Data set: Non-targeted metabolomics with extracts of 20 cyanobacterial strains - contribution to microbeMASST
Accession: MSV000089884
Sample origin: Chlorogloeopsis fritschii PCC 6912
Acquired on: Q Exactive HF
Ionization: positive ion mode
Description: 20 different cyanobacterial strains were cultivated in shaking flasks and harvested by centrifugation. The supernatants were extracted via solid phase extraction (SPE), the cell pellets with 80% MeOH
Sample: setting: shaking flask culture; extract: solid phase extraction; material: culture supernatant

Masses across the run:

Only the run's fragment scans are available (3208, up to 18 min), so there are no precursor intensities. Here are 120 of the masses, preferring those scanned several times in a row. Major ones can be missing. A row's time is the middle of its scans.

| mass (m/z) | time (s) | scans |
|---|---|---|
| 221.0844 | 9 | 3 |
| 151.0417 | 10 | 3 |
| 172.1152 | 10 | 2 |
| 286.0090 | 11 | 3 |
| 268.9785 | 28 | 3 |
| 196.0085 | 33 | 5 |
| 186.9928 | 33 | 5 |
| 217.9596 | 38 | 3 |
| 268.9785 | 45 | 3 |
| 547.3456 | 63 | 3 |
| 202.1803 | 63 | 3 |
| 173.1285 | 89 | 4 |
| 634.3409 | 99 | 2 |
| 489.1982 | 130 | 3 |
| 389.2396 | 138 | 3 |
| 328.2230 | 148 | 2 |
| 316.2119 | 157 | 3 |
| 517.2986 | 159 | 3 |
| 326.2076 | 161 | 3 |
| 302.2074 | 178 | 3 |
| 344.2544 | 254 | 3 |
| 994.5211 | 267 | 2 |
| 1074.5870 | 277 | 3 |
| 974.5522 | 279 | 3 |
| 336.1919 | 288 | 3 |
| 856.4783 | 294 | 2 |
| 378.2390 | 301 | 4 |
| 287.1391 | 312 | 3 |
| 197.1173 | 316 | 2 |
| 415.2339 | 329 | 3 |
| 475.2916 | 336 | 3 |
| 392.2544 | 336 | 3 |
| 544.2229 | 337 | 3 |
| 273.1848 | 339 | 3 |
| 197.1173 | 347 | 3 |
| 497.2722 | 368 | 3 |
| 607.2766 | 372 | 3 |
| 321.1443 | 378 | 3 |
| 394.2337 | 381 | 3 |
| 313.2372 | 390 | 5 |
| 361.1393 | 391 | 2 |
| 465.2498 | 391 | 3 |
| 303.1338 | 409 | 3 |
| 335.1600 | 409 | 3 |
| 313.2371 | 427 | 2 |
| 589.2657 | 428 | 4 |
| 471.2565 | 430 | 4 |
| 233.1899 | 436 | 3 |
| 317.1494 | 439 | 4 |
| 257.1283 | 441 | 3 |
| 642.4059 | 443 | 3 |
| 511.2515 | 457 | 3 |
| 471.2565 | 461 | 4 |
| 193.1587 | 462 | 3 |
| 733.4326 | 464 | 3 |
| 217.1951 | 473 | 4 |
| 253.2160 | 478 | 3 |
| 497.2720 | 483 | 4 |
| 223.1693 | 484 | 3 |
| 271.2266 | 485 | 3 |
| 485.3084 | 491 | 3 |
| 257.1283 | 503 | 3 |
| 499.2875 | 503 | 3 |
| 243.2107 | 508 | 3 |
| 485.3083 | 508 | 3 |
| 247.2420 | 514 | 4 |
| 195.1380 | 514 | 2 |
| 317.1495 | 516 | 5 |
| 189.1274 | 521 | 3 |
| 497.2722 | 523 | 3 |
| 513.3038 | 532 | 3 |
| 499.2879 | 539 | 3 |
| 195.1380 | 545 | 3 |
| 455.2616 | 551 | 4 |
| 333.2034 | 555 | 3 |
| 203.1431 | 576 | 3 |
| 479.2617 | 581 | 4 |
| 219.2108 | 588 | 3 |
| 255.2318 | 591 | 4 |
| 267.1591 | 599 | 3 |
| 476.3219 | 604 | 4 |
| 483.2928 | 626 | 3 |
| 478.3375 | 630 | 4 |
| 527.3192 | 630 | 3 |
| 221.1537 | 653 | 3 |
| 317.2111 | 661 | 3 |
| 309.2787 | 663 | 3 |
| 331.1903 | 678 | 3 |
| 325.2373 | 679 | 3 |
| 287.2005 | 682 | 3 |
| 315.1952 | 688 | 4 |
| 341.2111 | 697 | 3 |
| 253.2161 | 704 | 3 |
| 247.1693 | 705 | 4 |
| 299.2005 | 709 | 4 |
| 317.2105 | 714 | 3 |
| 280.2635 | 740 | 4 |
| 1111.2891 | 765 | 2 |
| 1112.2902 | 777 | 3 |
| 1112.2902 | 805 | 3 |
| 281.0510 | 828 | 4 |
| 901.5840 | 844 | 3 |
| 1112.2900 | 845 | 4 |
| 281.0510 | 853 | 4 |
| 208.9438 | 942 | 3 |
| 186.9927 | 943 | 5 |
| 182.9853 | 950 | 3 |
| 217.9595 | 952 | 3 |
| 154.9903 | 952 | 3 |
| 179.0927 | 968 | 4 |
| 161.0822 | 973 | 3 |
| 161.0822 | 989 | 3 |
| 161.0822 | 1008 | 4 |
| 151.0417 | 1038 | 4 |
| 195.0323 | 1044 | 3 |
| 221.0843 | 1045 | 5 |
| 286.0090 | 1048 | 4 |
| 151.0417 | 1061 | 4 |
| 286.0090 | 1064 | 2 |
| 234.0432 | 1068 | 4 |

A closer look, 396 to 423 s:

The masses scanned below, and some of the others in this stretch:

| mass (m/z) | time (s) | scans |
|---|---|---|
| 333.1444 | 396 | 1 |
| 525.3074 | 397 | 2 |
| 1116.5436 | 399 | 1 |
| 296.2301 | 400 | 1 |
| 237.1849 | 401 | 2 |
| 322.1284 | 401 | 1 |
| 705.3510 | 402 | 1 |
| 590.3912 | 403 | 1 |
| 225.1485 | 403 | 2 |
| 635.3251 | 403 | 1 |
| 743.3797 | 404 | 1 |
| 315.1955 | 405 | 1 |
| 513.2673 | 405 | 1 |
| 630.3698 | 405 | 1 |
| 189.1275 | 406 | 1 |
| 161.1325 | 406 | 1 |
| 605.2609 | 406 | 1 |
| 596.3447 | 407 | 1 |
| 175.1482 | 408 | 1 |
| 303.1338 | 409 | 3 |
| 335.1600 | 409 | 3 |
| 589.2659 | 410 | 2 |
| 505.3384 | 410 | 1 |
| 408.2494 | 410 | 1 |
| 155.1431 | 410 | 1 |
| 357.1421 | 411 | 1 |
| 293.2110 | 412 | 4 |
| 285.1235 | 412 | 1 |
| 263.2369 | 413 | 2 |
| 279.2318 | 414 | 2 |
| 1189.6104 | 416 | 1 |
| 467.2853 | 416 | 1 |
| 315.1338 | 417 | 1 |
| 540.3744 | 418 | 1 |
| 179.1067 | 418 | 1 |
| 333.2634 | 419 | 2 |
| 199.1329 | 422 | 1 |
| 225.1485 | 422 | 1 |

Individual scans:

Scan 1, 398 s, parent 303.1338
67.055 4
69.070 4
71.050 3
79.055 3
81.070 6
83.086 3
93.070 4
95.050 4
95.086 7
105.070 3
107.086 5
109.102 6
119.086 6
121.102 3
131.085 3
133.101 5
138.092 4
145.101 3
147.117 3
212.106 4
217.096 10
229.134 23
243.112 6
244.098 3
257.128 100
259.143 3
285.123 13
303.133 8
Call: C16H19N2O4+; most likely C16H18N2O4 as [M+H]+. No structure assigned.
Peak formulas, by exact mass:
- 303.133: C16H19N2O4+ (precursor)
- 257.128: C15H17N2O2+ (CH2O2 lost)
- 229.134: C14H17N2O+ (C2H2O3 lost)
- 133.101: C10H13+
- 119.086: C9H11+
- 109.102: C8H13+
- 107.086: C8H11+
- 95.086: C7H11+
- 81.070: C6H9+
Chance of each structure for C16H18N2O4 [M+H]+:
- C=CC1=C(C)C(=CC2=C(C)C(CCC(=O)O)C(=O)N2)NC1=O, p=0.10
- CCC1=C(C)C(=O)NC1=CC1=NC(=O)C(CCC(=O)O)=C1C (in silico), p=0.07
- other, p=0.83

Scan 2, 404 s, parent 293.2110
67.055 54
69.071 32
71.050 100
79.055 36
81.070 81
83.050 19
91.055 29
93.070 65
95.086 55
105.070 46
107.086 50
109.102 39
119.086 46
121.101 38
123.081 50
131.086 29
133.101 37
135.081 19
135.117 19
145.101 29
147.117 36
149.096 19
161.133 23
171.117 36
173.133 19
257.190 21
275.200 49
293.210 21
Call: Composition C18H29O3+; not identified further.
Peak formulas, by exact mass:
- 293.210: C18H29O3+ (precursor)
- 257.190: C18H25O+ (2 H2O lost)
- 173.133: C13H17+
- 161.133: C12H17+
- 149.096: C10H13O+
- 147.117: C11H15+
- 145.101: C11H13+
- 135.117: C10H15+
- 135.081: C9H11O+
- 133.101: C10H13+
- 131.086: C10H11+
- 123.081: C8H11O+
- 121.101: C9H13+
- 119.086: C9H11+
- 109.102: C8H13+
- 107.086: C8H11+
- 105.070: C8H9+
- 95.086: C7H11+
- 93.070: C7H9+
- 91.055: C7H7+
- 83.050: C5H7O+
- 81.070: C6H9+
- 79.055: C6H7+
- 71.050: C4H7O+
- 69.071: C5H9+
- 67.055: C5H7+

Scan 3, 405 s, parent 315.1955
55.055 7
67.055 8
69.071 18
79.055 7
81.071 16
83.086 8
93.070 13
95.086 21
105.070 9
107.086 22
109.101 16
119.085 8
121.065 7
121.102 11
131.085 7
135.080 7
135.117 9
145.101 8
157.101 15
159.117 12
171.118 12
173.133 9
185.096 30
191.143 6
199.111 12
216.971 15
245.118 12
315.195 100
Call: Composition C20H27O3+; not identified further.
Peak formulas, by exact mass:
- 315.195: C20H27O3+ (precursor)
- 245.118: C15H17O3+ (C5H10 lost)
- 191.143: C13H19O+
- 185.096: C13H13O+
- 173.133: C13H17+
- 171.118: C13H15+
- 159.117: C12H15+
- 157.101: C12H13+
- 145.101: C11H13+
- 135.117: C10H15+
- 135.080: C9H11O+
- 131.085: C10H11+
- 121.102: C9H13+
- 121.065: C8H9O+
- 119.085: C9H11+
- 109.101: C8H13+
- 107.086: C8H11+
- 105.070: C8H9+
- 95.086: C7H11+
- 93.070: C7H9+
- 83.086: C6H11+
- 81.071: C6H9+
- 79.055: C6H7+
- 69.071: C5H9+
- 67.055: C5H7+
- 55.055: C4H7+

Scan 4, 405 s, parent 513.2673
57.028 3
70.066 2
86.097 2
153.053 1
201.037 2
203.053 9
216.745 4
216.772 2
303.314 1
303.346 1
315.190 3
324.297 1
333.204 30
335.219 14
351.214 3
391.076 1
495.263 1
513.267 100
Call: C24H42NaO10+; most likely C24H42O10 as [M+Na]+. No structure assigned.
Peak formulas, by exact mass:
- 513.267: C24H42NaO10+ (precursor)
- 333.204: C18H30NaO4+
- 203.053: C6H12NaO6+
- 201.037: C6H10NaO6+

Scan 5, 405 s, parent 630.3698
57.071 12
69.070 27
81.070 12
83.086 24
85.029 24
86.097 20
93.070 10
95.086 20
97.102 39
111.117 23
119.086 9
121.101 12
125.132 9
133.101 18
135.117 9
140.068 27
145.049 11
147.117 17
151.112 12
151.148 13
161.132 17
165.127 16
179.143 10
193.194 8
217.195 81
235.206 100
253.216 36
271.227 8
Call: C28H56NO14+; most likely C28H52O14 as [M+NH4]+. No structure assigned.
Peak formulas, by exact mass:
- 271.227: C16H31O3+
- 253.216: C16H29O2+
- 235.206: C16H27O+
- 217.195: C16H25+
- 179.143: C12H19O+
- 165.127: C11H17O+
- 151.148: C11H19+
- 151.112: C10H15O+
- 147.117: C11H15+
- 145.049: C6H9O4+
- 135.117: C10H15+
- 133.101: C10H13+
- 125.132: C9H17+
- 121.101: C9H13+
- 119.086: C9H11+
- 111.117: C8H15+
- 97.102: C7H13+
- 95.086: C7H11+
- 93.070: C7H9+
- 85.029: C4H5O2+
- 83.086: C6H11+
- 81.070: C6H9+
- 69.070: C5H9+
- 57.071: C4H9+

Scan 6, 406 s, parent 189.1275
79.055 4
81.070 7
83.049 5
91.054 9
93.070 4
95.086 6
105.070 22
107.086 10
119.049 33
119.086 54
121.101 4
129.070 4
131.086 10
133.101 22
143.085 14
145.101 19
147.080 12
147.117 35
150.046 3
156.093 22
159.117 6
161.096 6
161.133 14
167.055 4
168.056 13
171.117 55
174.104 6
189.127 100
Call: Composition C13H17O+; not identified further.
Peak formulas, by exact mass:
- 189.127: C13H17O+ (precursor)
- 174.104: C12H14O+•
- 171.117: C13H15+ (H2O lost)
- 161.133: C12H17+ (CO lost)
- 161.096: C11H13O+ (C2H4 lost)
- 159.117: C12H15+ (CH2O lost)
- 156.093: C12H12+•
- 147.117: C11H15+ (C2H2O lost)
- 147.080: C10H11O+ (C3H6 lost)
- 145.101: C11H13+ (C2H4O lost)
- 143.085: C11H11+ (C2H6O lost)
- 133.101: C10H13+ (C3H4O lost)
- 131.086: C10H11+ (C3H6O lost)
- 129.070: C10H9+ (C3H8O lost)
- 121.101: C9H13+ (C4H4O lost)
- 119.086: C9H11+ (C4H6O lost)
- 119.049: C8H7O+ (C5H10 lost)
- 107.086: C8H11+ (C5H6O lost)
- 105.070: C8H9+ (C5H8O lost)
- 95.086: C7H11+ (C6H6O lost)
- 93.070: C7H9+ (C6H8O lost)
- 91.054: C7H7+ (C6H10O lost)
- 83.049: C5H7O+
- 81.070: C6H9+
- 79.055: C6H7+

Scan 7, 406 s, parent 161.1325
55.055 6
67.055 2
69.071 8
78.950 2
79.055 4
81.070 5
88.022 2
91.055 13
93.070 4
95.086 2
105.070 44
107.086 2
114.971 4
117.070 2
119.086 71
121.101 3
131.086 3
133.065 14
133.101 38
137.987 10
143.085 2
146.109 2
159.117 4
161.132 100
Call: Composition C12H17+; not identified further.
Peak formulas, by exact mass:
- 161.132: C12H17+ (precursor)
- 133.101: C10H13+ (C2H4 lost)
- 119.086: C9H11+ (C3H6 lost)
- 105.070: C8H9+ (C4H8 lost)
- 93.070: C7H9+ (C5H8 lost)
- 91.055: C7H7+ (C5H10 lost)
- 81.070: C6H9+ (C6H8 lost)
- 79.055: C6H7+ (C6H10 lost)
- 69.071: C5H9+ (C7H8 lost)
- 55.055: C4H7+
Chance of each structure for C12H18O [M+H-H2O]+:
- 1-ethenyl-2-methyl-5-prop-1-en-2-ylcyclohex-2-en-1-ol, C=CC1(O)CC(C(=C)C)CC=C1C, p=0.03
- CC1(C)C2CC=C(C3(O)CC3)C1C2, p=0.03
- 3-(6,6-dimethyl-2-bicyclo[3.1.1]hept-2-enyl)prop-2-en-1-ol, CC1(C)C2CC=C(C=CCO)C1C2, p=0.03
- 4,7-dimethyl-2,3,4,4a,5,6-hexahydronaphthalen-2-ol, CC1=CC2=CC(O)CC(C)C2CC1, p=0.03
- other, p=0.88

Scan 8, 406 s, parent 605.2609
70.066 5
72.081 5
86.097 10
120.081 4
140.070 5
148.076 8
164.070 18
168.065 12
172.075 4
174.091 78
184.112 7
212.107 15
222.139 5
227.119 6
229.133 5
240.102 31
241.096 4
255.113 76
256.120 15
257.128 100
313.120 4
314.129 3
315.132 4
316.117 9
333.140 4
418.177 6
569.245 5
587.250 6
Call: Elutes with scan 1, and together they fit one molecule, C16H18N2O4, as [M+H]+ there and [2M+H]+ here. Going by this scan only: Fragments with one fitting formula: 174.091 C11H12NO+, 86.097 C5H12N+. No formula scored well. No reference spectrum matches.

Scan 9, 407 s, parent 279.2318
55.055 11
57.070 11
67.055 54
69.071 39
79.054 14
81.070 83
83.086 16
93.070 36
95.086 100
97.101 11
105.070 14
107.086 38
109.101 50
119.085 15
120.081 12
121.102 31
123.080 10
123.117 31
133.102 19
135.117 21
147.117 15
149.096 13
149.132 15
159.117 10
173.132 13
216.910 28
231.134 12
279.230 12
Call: Fragments with one fitting formula: 135.117 C10H15+, 133.102 C10H13+, 123.117 C9H15+, 121.102 C9H13+, 119.085 C9H11+, 109.101 C8H13+, 107.086 C8H11+, 105.070 C8H9+, 97.101 C7H13+, 95.086 C7H11+, 93.070 C7H9+, 83.086 C6H11+, 81.070 C6H9+, 79.054 C6H7+, 57.070 C4H9+, 55.055 C4H7+. No formula scored well. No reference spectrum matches.

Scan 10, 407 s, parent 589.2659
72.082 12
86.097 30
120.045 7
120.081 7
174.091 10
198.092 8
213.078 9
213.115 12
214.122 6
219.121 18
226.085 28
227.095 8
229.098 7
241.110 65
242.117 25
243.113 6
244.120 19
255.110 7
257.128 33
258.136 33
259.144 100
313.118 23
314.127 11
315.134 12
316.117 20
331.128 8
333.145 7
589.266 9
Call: Fragments with one fitting formula: 120.081 C8H10N+, 86.097 C5H12N+. No formula scored well. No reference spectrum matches.

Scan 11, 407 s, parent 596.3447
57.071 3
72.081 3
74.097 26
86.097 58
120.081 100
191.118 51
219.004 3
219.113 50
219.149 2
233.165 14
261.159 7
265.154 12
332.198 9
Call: Fragments with one fitting formula: 120.081 C8H10N+, 86.097 C5H12N+, 74.097 C4H12N+. No formula scored well. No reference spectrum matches.

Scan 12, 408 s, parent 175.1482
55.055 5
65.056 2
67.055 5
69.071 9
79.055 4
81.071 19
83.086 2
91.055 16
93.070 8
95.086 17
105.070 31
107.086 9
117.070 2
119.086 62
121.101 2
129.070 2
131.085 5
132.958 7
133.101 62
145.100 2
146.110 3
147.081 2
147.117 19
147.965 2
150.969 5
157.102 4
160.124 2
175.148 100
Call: Composition C13H19+; not identified further.
Peak formulas, by exact mass:
- 175.148: C13H19+ (precursor)
- 147.117: C11H15+ (C2H4 lost)
- 133.101: C10H13+ (C3H6 lost)
- 131.085: C10H11+ (C3H8 lost)
- 119.086: C9H11+ (C4H8 lost)
- 107.086: C8H11+ (C5H8 lost)
- 105.070: C8H9+ (C5H10 lost)
- 95.086: C7H11+ (C6H8 lost)
- 93.070: C7H9+ (C6H10 lost)
- 91.055: C7H7+ (C6H12 lost)
- 81.071: C6H9+ (C7H10 lost)
- 79.055: C6H7+ (C7H12 lost)
- 69.071: C5H9+
- 67.055: C5H7+
- 55.055: C4H7+
Chance of each structure for C13H20O [M+H-H2O]+:
- 2,5,5-trimethyl-1,3,6,7-tetrahydronaphthalen-2-ol, CC1(O)CC=C2C(=CCCC2(C)C)C1, p=0.12
- CC1=CC2=CC(O)CC(C)(C)C2CC1 (in silico), p=0.03
- other, p=0.85

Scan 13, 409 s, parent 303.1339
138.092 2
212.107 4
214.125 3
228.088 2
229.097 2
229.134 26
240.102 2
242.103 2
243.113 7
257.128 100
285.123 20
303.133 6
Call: C16H19N2O4+; most likely C16H18N2O4 as [M+H]+. No structure assigned.
Peak formulas, by exact mass:
- 303.133: C16H19N2O4+ (precursor)
- 285.123: C16H17N2O3+ (H2O lost)
- 257.128: C15H17N2O2+ (CH2O2 lost)
- 243.113: C14H15N2O2+ (C2H4O2 lost)
- 229.134: C14H17N2O+ (C2H2O3 lost)
- 212.107: C14H14NO+ (C2H5NO3 lost)
Chance of each structure for C16H18N2O4 [M+H]+:
- C=CC1=C(C)C(=CC2=C(C)C(CCC(=O)O)C(=O)N2)NC1=O, p=0.10
- CCC1=C(C)C(=O)NC1=CC1=NC(=O)C(CCC(=O)O)=C1C (in silico), p=0.07
- other, p=0.83

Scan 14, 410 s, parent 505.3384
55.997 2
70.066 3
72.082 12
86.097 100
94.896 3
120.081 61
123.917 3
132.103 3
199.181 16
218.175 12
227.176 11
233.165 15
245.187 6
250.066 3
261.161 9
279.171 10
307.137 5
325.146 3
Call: [M+H]+ of C27H44N4O5; a weak lead is CC(C)CC(N)C(=O)NC(CC(C)C)C(=O)NC(CC(C)C)C(=O)NC(Cc1ccccc1)C(=O)O or something close to it. Likely class: Polypeptides.
Peak formulas, by exact mass:
- 279.171: C15H23N2O3+
- 261.161: C15H21N2O2+
- 245.187: C12H25N2O3+
- 233.165: C14H21N2O+
- 227.176: C12H23N2O2+
- 199.181: C11H23N2O+
- 120.081: C8H10N+
- 86.097: C5H12N+
- 72.082: C4H10N+
Chance of each structure for C27H44N4O5 [M+H]+:
- CC(C)CC(N)C(=O)NC(CC(C)C)C(=O)NC(CC(C)C)C(=O)NC(Cc1ccccc1)C(=O)O, p=0.15
- CCC(C)C(N)C(=O)NC(C(=O)NC(C(=O)NC(Cc1ccccc1)C(=O)O)C(C)CC)C(C)CC, p=0.06
- other, p=0.79

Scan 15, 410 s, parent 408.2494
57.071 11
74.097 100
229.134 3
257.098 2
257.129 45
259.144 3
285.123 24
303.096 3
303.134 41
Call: Ion formula probably C21H34N3O5+. This ion alone may not settle the call.
Peak formulas, by exact mass:
- 74.097: C4H12N+
- 57.071: C4H9+

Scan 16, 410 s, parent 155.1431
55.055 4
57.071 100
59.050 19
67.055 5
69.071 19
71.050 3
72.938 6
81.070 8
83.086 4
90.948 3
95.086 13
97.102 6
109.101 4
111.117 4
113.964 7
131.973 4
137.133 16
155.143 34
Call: C10H19O+; most likely C10H18O as [M+H]+. No structure assigned.
Peak formulas, by exact mass:
- 155.143: C10H19O+ (precursor)
- 137.133: C10H17+ (H2O lost)
- 97.102: C7H13+ (C3H6O lost)
- 95.086: C7H11+ (C3H8O lost)
- 83.086: C6H11+ (C4H8O lost)
- 81.070: C6H9+ (C4H10O lost)
- 69.071: C5H9+ (C5H10O lost)
- 67.055: C5H7+ (C5H12O lost)
- 59.050: C3H7O+ (C7H12 lost)
- 57.071: C4H9+ (C6H10O lost)
- 55.055: C4H7+

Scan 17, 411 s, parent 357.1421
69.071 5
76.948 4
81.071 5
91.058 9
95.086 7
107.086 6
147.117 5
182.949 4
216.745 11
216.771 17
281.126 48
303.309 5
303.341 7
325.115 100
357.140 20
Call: Ion formula probably C17H22N2NaO5+. This ion alone may not settle the call.

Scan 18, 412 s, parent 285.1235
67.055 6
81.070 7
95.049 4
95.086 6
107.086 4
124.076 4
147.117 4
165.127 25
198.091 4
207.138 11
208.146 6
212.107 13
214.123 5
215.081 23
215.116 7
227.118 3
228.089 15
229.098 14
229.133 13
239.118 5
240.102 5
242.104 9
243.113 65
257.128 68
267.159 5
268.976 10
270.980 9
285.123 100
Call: This mass peaks at the same time as that of scan 1, and the two masses fit one molecule, C16H18N2O4, as [M+H]+ there and [M+H-H2O]+ here. So this ion is probably C16H17N2O3+.
Peak formulas, by exact mass:
- 285.123: C16H17N2O3+ (precursor)
- 257.128: C15H17N2O2+ (CO lost)
- 243.113: C14H15N2O2+ (C2H2O lost)
- 240.102: C15H14NO2+ (CH3NO lost)
- 239.118: C15H15N2O+ (CH2O2 lost)
- 229.133: C14H17N2O+ (C2O2 lost)
- 229.098: C13H13N2O2+ (C3H4O lost)
- 227.118: C14H15N2O+ (C2H2O2 lost)
- 215.081: C12H11N2O2+ (C4H6O lost)
- 214.123: C14H16NO+ (C2HNO2 lost)
- 212.107: C14H14NO+ (C2H3NO2 lost)
- 198.091: C13H12NO+ (C3H5NO2 lost)
- 124.076: C7H10NO+
- 107.086: C8H11+
- 95.086: C7H11+
- 95.049: C6H7O+
- 81.070: C6H9+
- 67.055: C5H7+
Chance of each structure for C16H16N2O3 [M+H]+:
- CCCc1cc(=O)[nH]c2c1C(=O)C1=C(NC=CC1C)C2=O, p=0.06
- CCC1=C(C)C(=O)n2c1cc1c(C)c(C=O)c(C)n1c2=O, p=0.04
- other, p=0.90

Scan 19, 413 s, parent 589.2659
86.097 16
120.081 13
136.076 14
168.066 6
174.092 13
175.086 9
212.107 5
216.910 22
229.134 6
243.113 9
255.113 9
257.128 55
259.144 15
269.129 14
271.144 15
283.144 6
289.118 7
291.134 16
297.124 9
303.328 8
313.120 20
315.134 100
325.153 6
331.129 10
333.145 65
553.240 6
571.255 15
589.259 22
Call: Fragments with one fitting formula: 168.066 C8H10NO3+, 136.076 C8H10NO+, 120.081 C8H10N+, 86.097 C5H12N+. No formula scored well. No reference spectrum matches.

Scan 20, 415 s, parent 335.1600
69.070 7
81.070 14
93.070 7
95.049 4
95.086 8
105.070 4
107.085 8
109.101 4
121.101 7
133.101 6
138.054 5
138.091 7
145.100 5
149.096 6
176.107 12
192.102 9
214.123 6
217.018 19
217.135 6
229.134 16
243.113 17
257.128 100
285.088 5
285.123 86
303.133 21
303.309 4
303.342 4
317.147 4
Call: C17H23N2O5+; most likely C17H22N2O5 as [M+H]+. No structure assigned.
Peak formulas, by exact mass:
- 285.123: C16H17N2O3+
- 257.128: C15H17N2O2+ (C2H6O3 lost)
- 243.113: C14H15N2O2+ (C3H8O3 lost)
- 229.134: C14H17N2O+
- 214.123: C14H16NO+
- 192.102: C11H14NO2+
- 176.107: C11H14NO+
- 149.096: C10H13O+
- 138.091: C8H12NO+
- 138.054: C7H8NO2+
- 133.101: C10H13+
- 121.101: C9H13+
- 109.101: C8H13+
- 107.085: C8H11+
- 105.070: C8H9+
- 95.086: C7H11+
- 95.049: C6H7O+
- 93.070: C7H9+
- 81.070: C6H9+
- 69.070: C5H9+

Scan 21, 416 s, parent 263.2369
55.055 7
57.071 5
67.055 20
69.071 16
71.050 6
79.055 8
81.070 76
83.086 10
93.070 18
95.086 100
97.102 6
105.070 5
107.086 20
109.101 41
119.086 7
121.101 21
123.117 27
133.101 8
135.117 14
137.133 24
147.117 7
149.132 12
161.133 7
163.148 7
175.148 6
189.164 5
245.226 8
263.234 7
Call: Composition C18H31O+; not identified further. Likely class: Fatty Acyls.
Peak formulas, by exact mass:
- 245.226: C18H29+ (H2O lost)
- 189.164: C14H21+ (C4H10O lost)
- 175.148: C13H19+ (C5H12O lost)
- 163.148: C12H19+
- 161.133: C12H17+
- 149.132: C11H17+
- 147.117: C11H15+
- 137.133: C10H17+
- 135.117: C10H15+
- 133.101: C10H13+
- 123.117: C9H15+
- 121.101: C9H13+
- 119.086: C9H11+
- 109.101: C8H13+
- 107.086: C8H11+
- 105.070: C8H9+
- 97.102: C7H13+
- 95.086: C7H11+
- 93.070: C7H9+
- 83.086: C6H11+
- 81.070: C6H9+
- 79.055: C6H7+
- 71.050: C4H7O+
- 69.071: C5H9+
- 67.055: C5H7+
- 57.071: C4H9+
- 55.055: C4H7+

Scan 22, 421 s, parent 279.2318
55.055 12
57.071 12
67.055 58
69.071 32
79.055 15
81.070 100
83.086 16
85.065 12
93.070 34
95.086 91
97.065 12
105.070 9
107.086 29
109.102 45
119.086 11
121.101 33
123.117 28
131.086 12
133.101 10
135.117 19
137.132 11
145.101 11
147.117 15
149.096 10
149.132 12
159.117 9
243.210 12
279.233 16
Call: Composition C18H31O2+; not identified further. Likely class: Fatty Acyls.
Peak formulas, by exact mass:
- 279.233: C18H31O2+ (precursor)
- 149.132: C11H17+
- 149.096: C10H13O+
- 147.117: C11H15+
- 145.101: C11H13+
- 137.132: C10H17+
- 135.117: C10H15+
- 133.101: C10H13+
- 131.086: C10H11+
- 123.117: C9H15+
- 121.101: C9H13+
- 119.086: C9H11+
- 109.102: C8H13+
- 107.086: C8H11+
- 105.070: C8H9+
- 97.065: C6H9O+
- 95.086: C7H11+
- 93.070: C7H9+
- 85.065: C5H9O+
- 83.086: C6H11+
- 81.070: C6H9+
- 79.055: C6H7+
- 69.071: C5H9+
- 67.055: C5H7+
- 57.071: C4H9+
- 55.055: C4H7+

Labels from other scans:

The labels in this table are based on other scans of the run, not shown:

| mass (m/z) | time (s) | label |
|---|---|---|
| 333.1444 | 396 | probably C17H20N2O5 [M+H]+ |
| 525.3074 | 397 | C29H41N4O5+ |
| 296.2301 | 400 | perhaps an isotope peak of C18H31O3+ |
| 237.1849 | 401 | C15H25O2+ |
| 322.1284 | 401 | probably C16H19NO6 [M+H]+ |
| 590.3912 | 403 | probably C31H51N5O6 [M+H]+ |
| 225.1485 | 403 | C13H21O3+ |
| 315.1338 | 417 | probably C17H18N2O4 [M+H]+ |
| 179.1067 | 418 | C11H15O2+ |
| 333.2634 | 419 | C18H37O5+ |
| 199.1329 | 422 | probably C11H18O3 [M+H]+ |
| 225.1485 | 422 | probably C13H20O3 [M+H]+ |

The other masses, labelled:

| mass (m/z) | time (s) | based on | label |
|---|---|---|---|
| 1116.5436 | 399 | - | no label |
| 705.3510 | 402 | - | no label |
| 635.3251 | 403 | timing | probably [M+Na]+ of the molecule that gives 630.3698 (C28H52O14) |
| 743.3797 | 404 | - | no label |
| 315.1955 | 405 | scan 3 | C20H27O3+ |
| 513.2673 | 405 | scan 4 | probably C24H42O10 [M+Na]+ |
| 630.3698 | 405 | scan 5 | probably C28H52O14 [M+NH4]+ |
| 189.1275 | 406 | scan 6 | C13H17O+ |
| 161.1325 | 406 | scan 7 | C12H17+ |
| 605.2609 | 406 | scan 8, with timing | probably [2M+H]+ of the molecule that gives 303.1338 (C16H18N2O4) |
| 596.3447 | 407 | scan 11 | no label |
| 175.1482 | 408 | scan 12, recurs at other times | C13H19+ (perhaps background, or a peak's tail) |
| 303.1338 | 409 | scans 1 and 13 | probably C16H18N2O4 [M+H]+ |
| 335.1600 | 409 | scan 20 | probably C17H22N2O5 [M+H]+ |
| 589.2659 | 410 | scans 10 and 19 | no label |
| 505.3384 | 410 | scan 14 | tentatively CC(C)CC(N)C(=O)NC(CC(C)C)C(=O)NC(CC(C)C)C(=O)NC(Cc1ccccc1)C(=O)O or an isomer, C27H44N4O5 [M+H]+ |
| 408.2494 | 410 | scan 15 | tentatively C21H34N3O5+ |
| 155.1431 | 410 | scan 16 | probably C10H18O [M+H]+ |
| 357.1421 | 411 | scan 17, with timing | probably [M+Na]+ of the molecule that gives 335.1600 (C17H22N2O5) |
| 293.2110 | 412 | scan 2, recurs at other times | C18H29O3+ (perhaps background, or a peak's tail) |
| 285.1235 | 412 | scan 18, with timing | probably [M+H-H2O]+ of the molecule that gives 303.1338 (C16H18N2O4) |
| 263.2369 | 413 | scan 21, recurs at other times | C18H31O+ (perhaps background, or a peak's tail) |
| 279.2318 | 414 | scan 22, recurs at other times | C18H31O2+ (perhaps background, or a peak's tail) |
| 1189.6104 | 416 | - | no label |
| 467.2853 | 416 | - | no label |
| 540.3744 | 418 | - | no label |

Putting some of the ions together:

- At 405 s, 2 masses probably come from one molecule, C28H52O14: 630.3698 [M+NH4]+ and 635.3251 [M+Na]+.
- At 409 s, 3 masses probably come from one molecule, C16H18N2O4: 303.1338 [M+H]+, 285.1235 [M+H-H2O]+ and 605.2609 [2M+H]+.
- At 409 s, 2 masses probably come from one molecule, C17H22N2O5: 335.1600 [M+H]+ and 357.1421 [M+Na]+.